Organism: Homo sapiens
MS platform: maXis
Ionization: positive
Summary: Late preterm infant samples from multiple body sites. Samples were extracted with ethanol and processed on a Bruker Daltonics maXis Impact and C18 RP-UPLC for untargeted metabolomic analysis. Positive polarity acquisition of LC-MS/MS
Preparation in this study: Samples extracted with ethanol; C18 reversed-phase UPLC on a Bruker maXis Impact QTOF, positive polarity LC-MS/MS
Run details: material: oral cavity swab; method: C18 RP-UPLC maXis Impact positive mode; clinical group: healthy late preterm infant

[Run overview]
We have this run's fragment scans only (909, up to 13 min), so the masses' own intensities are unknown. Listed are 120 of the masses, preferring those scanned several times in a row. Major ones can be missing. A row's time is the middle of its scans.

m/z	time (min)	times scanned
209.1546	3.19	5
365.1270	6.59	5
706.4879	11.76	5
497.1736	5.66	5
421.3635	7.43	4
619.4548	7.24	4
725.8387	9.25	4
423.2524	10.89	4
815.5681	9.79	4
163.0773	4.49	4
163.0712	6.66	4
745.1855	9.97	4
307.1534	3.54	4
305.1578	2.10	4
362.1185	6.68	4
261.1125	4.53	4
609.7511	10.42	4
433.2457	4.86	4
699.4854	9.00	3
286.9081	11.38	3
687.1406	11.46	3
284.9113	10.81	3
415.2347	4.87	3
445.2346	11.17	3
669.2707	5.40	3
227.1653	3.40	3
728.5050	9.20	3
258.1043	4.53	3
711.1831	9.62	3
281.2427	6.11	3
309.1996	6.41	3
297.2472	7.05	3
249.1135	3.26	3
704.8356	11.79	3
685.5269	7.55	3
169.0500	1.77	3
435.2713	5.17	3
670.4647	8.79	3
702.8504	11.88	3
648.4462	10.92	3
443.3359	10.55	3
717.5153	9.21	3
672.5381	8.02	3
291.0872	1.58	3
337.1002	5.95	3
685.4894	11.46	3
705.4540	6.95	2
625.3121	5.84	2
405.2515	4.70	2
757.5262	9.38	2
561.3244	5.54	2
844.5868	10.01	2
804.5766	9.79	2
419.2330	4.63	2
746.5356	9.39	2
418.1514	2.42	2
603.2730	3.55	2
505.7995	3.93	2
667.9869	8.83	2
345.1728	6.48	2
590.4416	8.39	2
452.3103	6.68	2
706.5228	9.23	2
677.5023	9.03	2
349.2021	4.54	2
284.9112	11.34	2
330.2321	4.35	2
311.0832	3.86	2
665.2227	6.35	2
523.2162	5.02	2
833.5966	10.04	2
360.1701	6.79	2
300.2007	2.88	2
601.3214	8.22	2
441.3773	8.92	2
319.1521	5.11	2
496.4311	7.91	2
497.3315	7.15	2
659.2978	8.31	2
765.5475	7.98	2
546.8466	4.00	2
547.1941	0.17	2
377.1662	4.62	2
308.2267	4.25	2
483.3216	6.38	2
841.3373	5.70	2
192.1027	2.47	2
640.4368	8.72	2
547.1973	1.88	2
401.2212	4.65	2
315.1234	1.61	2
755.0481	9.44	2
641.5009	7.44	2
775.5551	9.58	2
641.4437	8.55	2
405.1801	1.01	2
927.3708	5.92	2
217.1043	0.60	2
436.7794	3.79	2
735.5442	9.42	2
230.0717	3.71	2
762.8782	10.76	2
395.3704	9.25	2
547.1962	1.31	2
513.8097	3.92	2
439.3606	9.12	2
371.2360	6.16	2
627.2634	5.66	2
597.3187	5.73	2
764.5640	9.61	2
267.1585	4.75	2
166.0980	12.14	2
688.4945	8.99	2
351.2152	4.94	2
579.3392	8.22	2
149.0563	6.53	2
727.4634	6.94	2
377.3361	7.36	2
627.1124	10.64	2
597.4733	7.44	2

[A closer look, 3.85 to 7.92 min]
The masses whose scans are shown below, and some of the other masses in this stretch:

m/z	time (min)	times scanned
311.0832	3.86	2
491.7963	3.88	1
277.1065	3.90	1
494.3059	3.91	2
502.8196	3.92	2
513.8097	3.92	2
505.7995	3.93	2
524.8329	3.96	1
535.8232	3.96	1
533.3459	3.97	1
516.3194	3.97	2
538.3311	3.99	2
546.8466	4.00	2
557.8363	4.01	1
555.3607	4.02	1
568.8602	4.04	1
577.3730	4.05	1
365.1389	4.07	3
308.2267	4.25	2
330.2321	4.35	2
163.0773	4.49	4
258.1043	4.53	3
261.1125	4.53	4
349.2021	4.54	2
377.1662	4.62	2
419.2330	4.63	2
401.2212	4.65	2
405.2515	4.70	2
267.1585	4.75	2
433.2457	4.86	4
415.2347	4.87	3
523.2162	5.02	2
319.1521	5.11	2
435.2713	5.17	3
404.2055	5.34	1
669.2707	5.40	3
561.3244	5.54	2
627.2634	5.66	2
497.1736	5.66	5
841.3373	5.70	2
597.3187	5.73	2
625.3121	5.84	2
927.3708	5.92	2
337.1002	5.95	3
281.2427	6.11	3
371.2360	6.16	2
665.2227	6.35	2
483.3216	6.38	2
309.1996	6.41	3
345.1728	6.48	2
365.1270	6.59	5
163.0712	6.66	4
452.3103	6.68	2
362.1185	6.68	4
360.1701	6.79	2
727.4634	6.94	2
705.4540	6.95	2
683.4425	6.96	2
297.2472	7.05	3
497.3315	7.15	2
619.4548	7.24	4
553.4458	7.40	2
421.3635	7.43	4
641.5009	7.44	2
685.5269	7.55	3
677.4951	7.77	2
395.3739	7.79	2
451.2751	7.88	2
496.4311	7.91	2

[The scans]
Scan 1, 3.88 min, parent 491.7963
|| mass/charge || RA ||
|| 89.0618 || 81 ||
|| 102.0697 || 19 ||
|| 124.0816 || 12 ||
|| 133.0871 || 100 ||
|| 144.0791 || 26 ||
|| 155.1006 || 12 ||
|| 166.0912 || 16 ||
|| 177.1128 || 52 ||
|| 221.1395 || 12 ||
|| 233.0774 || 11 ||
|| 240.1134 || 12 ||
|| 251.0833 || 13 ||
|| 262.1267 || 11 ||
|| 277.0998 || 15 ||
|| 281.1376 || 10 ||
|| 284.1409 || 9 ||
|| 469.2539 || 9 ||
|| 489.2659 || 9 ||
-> Small ions: 89.0618 C4H9O2+.

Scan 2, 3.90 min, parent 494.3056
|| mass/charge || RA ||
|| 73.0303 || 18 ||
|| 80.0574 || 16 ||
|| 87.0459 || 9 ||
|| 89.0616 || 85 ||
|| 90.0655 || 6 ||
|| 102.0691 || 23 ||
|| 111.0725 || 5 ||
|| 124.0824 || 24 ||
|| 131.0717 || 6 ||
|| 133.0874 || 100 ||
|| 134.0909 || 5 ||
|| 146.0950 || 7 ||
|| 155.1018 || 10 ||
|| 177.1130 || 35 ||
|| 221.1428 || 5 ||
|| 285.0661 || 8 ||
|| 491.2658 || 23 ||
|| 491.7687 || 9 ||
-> Small ions: 89.0616 C4H9O2+, 87.0459 C4H7O2+, 73.0303 C3H5O2+.

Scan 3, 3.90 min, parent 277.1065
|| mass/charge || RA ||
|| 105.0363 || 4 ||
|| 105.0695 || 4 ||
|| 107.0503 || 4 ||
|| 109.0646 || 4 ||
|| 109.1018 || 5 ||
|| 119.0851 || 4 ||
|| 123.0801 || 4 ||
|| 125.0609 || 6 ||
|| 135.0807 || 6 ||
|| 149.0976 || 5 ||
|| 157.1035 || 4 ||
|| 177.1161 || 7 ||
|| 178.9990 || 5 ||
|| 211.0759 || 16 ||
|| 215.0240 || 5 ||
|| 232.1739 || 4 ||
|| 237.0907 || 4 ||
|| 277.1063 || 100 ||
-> Tentative composition C13H18NaO5+. This scan alone may not settle the call. Confidence 0.69.
Annotated peaks: 107.0503: C7H7O+; 109.1018: C8H13+; 125.0609: C7H9O2+; 135.0807: C9H11O+; 149.0976: C10H13O+; 157.1035: C12H13+; 277.1063: precursor

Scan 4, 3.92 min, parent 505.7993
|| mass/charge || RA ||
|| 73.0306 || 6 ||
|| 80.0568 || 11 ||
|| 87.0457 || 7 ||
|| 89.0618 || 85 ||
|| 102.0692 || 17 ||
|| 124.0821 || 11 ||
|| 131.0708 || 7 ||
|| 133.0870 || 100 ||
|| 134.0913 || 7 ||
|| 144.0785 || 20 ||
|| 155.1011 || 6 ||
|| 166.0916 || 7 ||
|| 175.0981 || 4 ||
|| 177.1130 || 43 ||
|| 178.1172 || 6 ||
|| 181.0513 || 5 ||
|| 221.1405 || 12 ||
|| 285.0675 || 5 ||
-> Small ions: 89.0618 C4H9O2+, 87.0457 C4H7O2+, 73.0306 C3H5O2+.

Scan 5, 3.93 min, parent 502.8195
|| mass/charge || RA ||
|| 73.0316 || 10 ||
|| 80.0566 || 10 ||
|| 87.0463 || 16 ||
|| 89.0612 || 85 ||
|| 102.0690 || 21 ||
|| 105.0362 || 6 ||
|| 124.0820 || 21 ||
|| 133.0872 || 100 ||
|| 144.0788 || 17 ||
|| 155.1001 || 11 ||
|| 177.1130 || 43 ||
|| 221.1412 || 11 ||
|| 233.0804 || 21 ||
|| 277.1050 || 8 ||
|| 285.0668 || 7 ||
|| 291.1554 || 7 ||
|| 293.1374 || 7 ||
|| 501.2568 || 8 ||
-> Small ions: 89.0612 C4H9O2+, 87.0463 C4H7O2+.

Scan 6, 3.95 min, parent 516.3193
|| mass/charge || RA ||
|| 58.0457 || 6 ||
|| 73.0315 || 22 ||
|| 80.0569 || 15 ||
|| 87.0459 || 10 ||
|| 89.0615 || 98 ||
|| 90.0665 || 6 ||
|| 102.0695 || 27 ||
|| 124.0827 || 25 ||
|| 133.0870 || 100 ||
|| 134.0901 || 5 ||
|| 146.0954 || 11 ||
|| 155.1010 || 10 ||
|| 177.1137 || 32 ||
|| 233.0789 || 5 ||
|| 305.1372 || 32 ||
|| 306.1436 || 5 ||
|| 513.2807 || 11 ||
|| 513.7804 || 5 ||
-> Tentative composition C26H46NO9+. This scan alone may not settle the call. Confidence 0.72.
Annotated peaks: 87.0459: C4H7O2+; 89.0615: C4H9O2+; 133.0870: C6H13O3+; 146.0954: C10H12N+; 177.1137: C8H17O4+

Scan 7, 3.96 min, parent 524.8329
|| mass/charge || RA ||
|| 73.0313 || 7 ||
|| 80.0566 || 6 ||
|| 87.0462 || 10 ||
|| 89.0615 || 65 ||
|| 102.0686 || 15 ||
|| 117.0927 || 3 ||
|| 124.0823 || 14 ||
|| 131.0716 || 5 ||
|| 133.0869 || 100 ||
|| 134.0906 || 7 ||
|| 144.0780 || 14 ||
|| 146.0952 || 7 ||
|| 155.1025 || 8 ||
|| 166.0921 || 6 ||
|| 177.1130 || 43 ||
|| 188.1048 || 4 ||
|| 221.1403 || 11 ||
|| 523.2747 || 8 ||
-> Small ions: 89.0615 C4H9O2+, 87.0462 C4H7O2+.

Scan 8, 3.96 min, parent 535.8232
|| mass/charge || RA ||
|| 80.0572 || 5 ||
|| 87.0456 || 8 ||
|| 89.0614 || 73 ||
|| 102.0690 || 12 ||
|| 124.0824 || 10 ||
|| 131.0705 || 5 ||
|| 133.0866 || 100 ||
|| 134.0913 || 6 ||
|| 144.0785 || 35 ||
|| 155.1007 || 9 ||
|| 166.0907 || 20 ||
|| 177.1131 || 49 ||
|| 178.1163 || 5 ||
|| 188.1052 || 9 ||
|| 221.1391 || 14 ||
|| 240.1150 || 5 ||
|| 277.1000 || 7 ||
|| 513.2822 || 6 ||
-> Small ions: 89.0614 C4H9O2+, 87.0456 C4H7O2+.

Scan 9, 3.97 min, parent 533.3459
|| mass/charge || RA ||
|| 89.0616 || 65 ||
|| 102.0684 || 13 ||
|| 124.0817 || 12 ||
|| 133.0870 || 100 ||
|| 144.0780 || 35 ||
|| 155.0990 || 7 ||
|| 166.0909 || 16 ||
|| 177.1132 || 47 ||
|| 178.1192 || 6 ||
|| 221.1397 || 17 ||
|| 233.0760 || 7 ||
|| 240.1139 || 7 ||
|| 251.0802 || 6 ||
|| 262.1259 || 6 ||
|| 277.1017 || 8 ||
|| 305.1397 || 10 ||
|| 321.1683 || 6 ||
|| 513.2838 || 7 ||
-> Small ions: 89.0616 C4H9O2+.

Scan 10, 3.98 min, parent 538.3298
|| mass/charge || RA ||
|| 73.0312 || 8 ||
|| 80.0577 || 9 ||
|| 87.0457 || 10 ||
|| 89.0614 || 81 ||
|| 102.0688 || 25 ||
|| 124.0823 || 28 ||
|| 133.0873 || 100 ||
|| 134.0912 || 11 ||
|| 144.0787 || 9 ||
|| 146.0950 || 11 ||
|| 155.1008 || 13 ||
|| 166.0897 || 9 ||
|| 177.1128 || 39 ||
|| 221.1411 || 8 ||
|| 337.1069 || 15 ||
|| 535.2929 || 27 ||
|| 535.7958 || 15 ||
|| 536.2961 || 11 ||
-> Small ions: 89.0614 C4H9O2+, 87.0457 C4H7O2+.

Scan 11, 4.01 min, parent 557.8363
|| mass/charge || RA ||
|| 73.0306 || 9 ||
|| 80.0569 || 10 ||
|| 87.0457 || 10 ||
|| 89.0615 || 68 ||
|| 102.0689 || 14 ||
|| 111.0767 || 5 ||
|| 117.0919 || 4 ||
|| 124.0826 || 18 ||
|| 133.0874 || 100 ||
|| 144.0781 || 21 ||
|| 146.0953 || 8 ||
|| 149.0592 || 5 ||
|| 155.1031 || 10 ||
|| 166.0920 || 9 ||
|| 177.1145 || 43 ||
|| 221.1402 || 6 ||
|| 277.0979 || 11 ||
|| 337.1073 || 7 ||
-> Small ions: 89.0615 C4H9O2+, 87.0457 C4H7O2+, 73.0306 C3H5O2+.

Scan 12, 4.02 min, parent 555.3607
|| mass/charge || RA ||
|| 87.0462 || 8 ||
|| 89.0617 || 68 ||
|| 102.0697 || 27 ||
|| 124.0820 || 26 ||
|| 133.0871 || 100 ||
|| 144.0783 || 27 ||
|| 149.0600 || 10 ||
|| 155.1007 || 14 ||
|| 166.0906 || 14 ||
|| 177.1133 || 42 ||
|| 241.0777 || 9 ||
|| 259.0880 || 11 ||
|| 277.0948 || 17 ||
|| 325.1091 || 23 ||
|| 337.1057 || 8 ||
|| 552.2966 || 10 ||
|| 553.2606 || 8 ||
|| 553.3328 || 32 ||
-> Small ions: 89.0617 C4H9O2+, 87.0462 C4H7O2+.

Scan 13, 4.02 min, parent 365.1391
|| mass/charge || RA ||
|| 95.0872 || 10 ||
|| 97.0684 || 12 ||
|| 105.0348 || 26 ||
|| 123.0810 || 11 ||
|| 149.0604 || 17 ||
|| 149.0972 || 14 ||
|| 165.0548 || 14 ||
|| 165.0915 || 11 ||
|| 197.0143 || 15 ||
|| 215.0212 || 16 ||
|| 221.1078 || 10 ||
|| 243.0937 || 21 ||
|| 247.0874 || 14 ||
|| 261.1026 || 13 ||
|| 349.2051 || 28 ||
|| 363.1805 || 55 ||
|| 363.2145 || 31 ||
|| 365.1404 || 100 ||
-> Tentative composition C20H22NaO5+. This scan alone may not settle the call.

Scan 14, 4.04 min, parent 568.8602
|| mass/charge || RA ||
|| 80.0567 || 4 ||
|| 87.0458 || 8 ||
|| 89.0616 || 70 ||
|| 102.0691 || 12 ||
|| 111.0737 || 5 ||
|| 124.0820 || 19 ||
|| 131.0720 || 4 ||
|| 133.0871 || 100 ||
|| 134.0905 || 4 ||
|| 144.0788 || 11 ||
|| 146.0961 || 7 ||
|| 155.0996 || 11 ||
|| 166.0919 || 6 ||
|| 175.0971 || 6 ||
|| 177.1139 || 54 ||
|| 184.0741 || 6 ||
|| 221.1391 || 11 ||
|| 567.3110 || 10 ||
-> Small ions: 89.0616 C4H9O2+, 87.0458 C4H7O2+.

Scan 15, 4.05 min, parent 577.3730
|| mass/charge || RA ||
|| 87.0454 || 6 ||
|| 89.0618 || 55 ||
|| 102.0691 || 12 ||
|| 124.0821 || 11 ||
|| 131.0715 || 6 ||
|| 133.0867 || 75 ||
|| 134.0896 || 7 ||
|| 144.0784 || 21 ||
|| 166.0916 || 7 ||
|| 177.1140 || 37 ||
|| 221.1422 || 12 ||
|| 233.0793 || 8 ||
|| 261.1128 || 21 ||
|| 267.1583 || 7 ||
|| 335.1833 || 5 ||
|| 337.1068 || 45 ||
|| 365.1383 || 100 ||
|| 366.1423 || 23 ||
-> Small ions: 89.0618 C4H9O2+, 87.0454 C4H7O2+.

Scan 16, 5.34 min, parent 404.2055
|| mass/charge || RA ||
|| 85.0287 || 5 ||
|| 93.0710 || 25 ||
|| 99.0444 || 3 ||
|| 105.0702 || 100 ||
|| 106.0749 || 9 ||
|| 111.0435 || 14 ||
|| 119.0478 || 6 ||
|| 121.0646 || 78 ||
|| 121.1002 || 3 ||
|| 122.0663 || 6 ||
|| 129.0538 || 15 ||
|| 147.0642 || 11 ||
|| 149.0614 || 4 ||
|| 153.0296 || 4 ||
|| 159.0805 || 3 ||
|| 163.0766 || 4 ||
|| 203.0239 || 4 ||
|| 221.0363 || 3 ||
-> Likely formula C22H26O6 ([M+NH4]+, ion C22H30NO6+). Confidence 0.95.
Possible structures for C22H26O6 [M+NH4]+ (probability): 0.47 Cc1ccc(C2OC3COC(c4ccc(C)cc4)OC3C(C(O)CO)O2)cc1; 0.09 Cc1ccc(C2OCC(C(O)C(O)C3COC(c4ccc(C)cc4)O3)O2)cc1; 0.04 Cc1ccccc1C1OC2COC(c3ccccc3C)OC2C(C(O)CO)O1; 0.03 Cc1ccc(C2OCC(C3OC(c4ccc(C)cc4)OC3C(O)CO)O2)cc1; 0.37 something else
Annotated peaks: 85.0287: C4H5O2+; 93.0710: C7H9+; 105.0702: C8H9+; 111.0435: C6H7O2+; 119.0478: C8H7O+; 121.0646: C8H9O+; 129.0538: C6H9O3+; 147.0642: C6H11O4+; 163.0766: C10H11O2+

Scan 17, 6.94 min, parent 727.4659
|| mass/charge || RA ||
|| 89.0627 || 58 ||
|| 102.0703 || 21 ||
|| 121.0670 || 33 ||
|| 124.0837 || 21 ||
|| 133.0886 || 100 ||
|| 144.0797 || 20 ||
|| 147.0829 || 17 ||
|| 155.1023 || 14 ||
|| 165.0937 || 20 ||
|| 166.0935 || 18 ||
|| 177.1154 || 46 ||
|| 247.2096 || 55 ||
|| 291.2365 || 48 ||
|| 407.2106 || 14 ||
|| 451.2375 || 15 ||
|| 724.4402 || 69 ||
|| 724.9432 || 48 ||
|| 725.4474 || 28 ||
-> Tentative composition C37H68NaO12+. This ion alone may not settle the call.

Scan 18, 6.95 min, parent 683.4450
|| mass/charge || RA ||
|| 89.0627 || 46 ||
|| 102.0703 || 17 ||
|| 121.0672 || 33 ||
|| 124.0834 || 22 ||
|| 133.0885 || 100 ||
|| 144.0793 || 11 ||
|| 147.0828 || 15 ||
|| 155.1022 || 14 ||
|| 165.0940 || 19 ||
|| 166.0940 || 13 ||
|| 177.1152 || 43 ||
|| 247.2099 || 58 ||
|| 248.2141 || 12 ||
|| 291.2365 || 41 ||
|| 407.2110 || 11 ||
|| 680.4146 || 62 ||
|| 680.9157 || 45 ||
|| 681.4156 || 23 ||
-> Tentative composition C35H64NaO11+. This scan alone may not settle the call.

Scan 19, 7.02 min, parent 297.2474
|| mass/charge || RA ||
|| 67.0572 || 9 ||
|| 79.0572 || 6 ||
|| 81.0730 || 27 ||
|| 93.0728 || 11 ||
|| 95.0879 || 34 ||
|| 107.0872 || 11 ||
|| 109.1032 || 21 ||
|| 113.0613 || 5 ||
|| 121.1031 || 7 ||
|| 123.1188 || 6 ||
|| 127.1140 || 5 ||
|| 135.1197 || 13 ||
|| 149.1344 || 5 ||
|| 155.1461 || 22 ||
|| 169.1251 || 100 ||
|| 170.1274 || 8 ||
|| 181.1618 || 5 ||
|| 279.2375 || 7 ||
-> Tentative composition C18H33O3+. This scan alone may not settle the call. Confidence 0.89.
Annotated peaks: 107.0872: C8H11+; 109.1032: C8H13+; 113.0613: C6H9O2+; 121.1031: C9H13+; 123.1188: C9H15+; 127.1140: C8H15O+; 149.1344: C11H17+; 169.1251: C10H17O2+

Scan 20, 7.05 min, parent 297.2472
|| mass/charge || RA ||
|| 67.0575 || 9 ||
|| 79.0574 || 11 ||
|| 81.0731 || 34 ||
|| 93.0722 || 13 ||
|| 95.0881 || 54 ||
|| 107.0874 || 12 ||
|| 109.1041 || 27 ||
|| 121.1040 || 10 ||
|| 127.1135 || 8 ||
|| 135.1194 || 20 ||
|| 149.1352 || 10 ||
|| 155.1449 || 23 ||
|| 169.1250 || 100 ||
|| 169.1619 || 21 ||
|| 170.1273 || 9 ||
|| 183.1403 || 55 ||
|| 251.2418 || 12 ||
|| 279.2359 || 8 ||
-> Tentative composition C18H33O3+. This scan alone may not settle the call. Confidence 0.88.
Annotated peaks: 93.0722: C7H9+; 107.0874: C8H11+; 127.1135: C8H15O+; 155.1449: C10H19O+; 169.1250: C10H17O2+; 183.1403: C11H19O2+; 279.2359: C18H31O2+ loss of H2O

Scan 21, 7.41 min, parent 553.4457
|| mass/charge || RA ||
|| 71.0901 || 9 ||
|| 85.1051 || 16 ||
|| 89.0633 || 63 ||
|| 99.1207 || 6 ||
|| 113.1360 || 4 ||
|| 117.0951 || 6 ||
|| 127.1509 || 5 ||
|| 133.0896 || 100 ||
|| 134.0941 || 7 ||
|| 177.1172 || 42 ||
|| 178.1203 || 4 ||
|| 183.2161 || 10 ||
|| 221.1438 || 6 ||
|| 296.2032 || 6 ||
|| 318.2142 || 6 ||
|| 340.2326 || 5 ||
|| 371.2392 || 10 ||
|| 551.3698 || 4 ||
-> The ion is C28H61N2O8+. This ion alone may not settle the call. Confidence 0.91.
Annotated peaks: 296.2032: C20H26NO+; 340.2326: C15H34NO7+; 371.2392: C15H35N2O8+

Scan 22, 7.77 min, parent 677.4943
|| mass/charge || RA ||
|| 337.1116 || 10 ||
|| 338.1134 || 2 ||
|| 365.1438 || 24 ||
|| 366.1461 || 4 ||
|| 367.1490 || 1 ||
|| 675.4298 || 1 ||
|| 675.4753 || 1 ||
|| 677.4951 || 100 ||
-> Tentative formulas, best first: C40H70O6P+ 0.12.

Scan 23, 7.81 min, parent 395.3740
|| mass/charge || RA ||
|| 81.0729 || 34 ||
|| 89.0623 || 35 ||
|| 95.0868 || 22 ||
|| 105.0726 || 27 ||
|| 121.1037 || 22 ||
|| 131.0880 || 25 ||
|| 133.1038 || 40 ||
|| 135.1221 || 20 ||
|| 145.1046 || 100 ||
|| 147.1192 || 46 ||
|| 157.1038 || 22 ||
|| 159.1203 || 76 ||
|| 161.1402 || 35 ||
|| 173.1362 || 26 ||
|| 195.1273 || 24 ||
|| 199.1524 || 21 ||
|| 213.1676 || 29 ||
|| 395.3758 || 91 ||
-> Small ions: 161.1402 C6H17N4O+, 121.1037 C9H13+, 95.0868 C7H11+.

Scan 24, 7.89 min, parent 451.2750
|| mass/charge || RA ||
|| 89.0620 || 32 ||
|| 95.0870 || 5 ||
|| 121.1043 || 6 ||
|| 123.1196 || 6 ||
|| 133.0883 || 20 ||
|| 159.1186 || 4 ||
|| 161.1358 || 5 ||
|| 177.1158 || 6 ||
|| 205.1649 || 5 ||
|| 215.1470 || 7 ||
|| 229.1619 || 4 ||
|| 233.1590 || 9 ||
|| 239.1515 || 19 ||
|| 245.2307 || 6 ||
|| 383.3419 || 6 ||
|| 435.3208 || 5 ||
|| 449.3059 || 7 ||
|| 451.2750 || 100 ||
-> Small ions: 95.0870 C7H11+, 89.0620 C4H9O2+.

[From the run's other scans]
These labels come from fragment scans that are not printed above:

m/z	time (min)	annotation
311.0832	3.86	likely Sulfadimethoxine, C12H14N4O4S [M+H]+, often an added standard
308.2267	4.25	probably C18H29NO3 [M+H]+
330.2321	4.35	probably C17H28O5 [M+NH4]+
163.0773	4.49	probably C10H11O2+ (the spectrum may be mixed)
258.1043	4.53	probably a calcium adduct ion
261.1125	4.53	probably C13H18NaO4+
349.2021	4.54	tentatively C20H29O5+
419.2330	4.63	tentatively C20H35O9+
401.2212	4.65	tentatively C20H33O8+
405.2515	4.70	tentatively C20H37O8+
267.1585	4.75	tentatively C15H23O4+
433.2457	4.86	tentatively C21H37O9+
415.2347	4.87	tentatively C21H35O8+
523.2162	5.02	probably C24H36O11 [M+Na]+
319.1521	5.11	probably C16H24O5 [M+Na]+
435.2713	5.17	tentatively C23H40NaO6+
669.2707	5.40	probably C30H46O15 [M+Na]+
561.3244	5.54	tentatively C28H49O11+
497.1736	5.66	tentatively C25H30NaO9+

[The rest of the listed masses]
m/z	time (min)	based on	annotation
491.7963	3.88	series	likely a PEG-type polymer or detergent, in a series with steps of C2H4O
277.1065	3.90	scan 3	tentatively C13H18NaO5+
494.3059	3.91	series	likely a PEG-type polymer or detergent, in a series with steps of C2H4O
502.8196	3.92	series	likely a PEG-type polymer or detergent, in a series with steps of C2H4O
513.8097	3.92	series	likely a PEG-type polymer or detergent, in a series with steps of C2H4O
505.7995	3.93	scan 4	unknown
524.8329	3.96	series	likely a PEG-type polymer or detergent, in a series with steps of C2H4O
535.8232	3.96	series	likely a PEG-type polymer or detergent, in a series with steps of C2H4O
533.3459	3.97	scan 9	unknown
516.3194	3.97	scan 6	tentatively C26H46NO9+, in a PEG-type series, so probably a contaminant
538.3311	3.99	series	likely a PEG-type polymer or detergent, in a series with steps of C2H4O
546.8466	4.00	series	likely a PEG-type polymer or detergent, in a series with steps of C2H4O
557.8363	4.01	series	likely a PEG-type polymer or detergent, in a series with steps of C2H4O
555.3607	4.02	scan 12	unknown
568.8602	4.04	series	likely a PEG-type polymer or detergent, in a series with steps of C2H4O
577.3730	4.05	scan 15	unknown
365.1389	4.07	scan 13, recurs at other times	tentatively C20H22NaO5+ (perhaps background, or a peak's tail)
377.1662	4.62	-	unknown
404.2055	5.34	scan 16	probably C22H26O6 [M+NH4]+
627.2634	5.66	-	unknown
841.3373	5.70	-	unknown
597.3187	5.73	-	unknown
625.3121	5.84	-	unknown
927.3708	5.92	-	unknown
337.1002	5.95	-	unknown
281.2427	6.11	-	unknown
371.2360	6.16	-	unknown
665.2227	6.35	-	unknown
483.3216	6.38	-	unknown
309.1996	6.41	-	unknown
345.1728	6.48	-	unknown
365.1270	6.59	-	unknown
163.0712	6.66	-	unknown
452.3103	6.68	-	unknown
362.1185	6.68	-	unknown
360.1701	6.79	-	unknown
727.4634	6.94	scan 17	tentatively C37H68NaO12+, in a PEG-type series, so probably a contaminant
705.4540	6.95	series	likely a PEG-type polymer or detergent, in a series with steps of C2H4O
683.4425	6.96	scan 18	tentatively C35H64NaO11+, in a PEG-type series, so probably a contaminant
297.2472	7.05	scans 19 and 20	tentatively C18H33O3+
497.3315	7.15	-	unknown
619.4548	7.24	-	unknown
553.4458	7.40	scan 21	probably C28H61N2O8+
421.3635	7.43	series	likely a PEG-type polymer or detergent, in a series with steps of C2H4O
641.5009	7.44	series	likely a PEG-type polymer or detergent, in a series with steps of C2H4O
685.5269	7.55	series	likely a PEG-type polymer or detergent, in a series with steps of C2H4O
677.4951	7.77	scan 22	unknown
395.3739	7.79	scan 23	unknown
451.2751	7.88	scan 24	unknown
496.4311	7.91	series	likely a PEG-type polymer or detergent, in a series with steps of C2H4O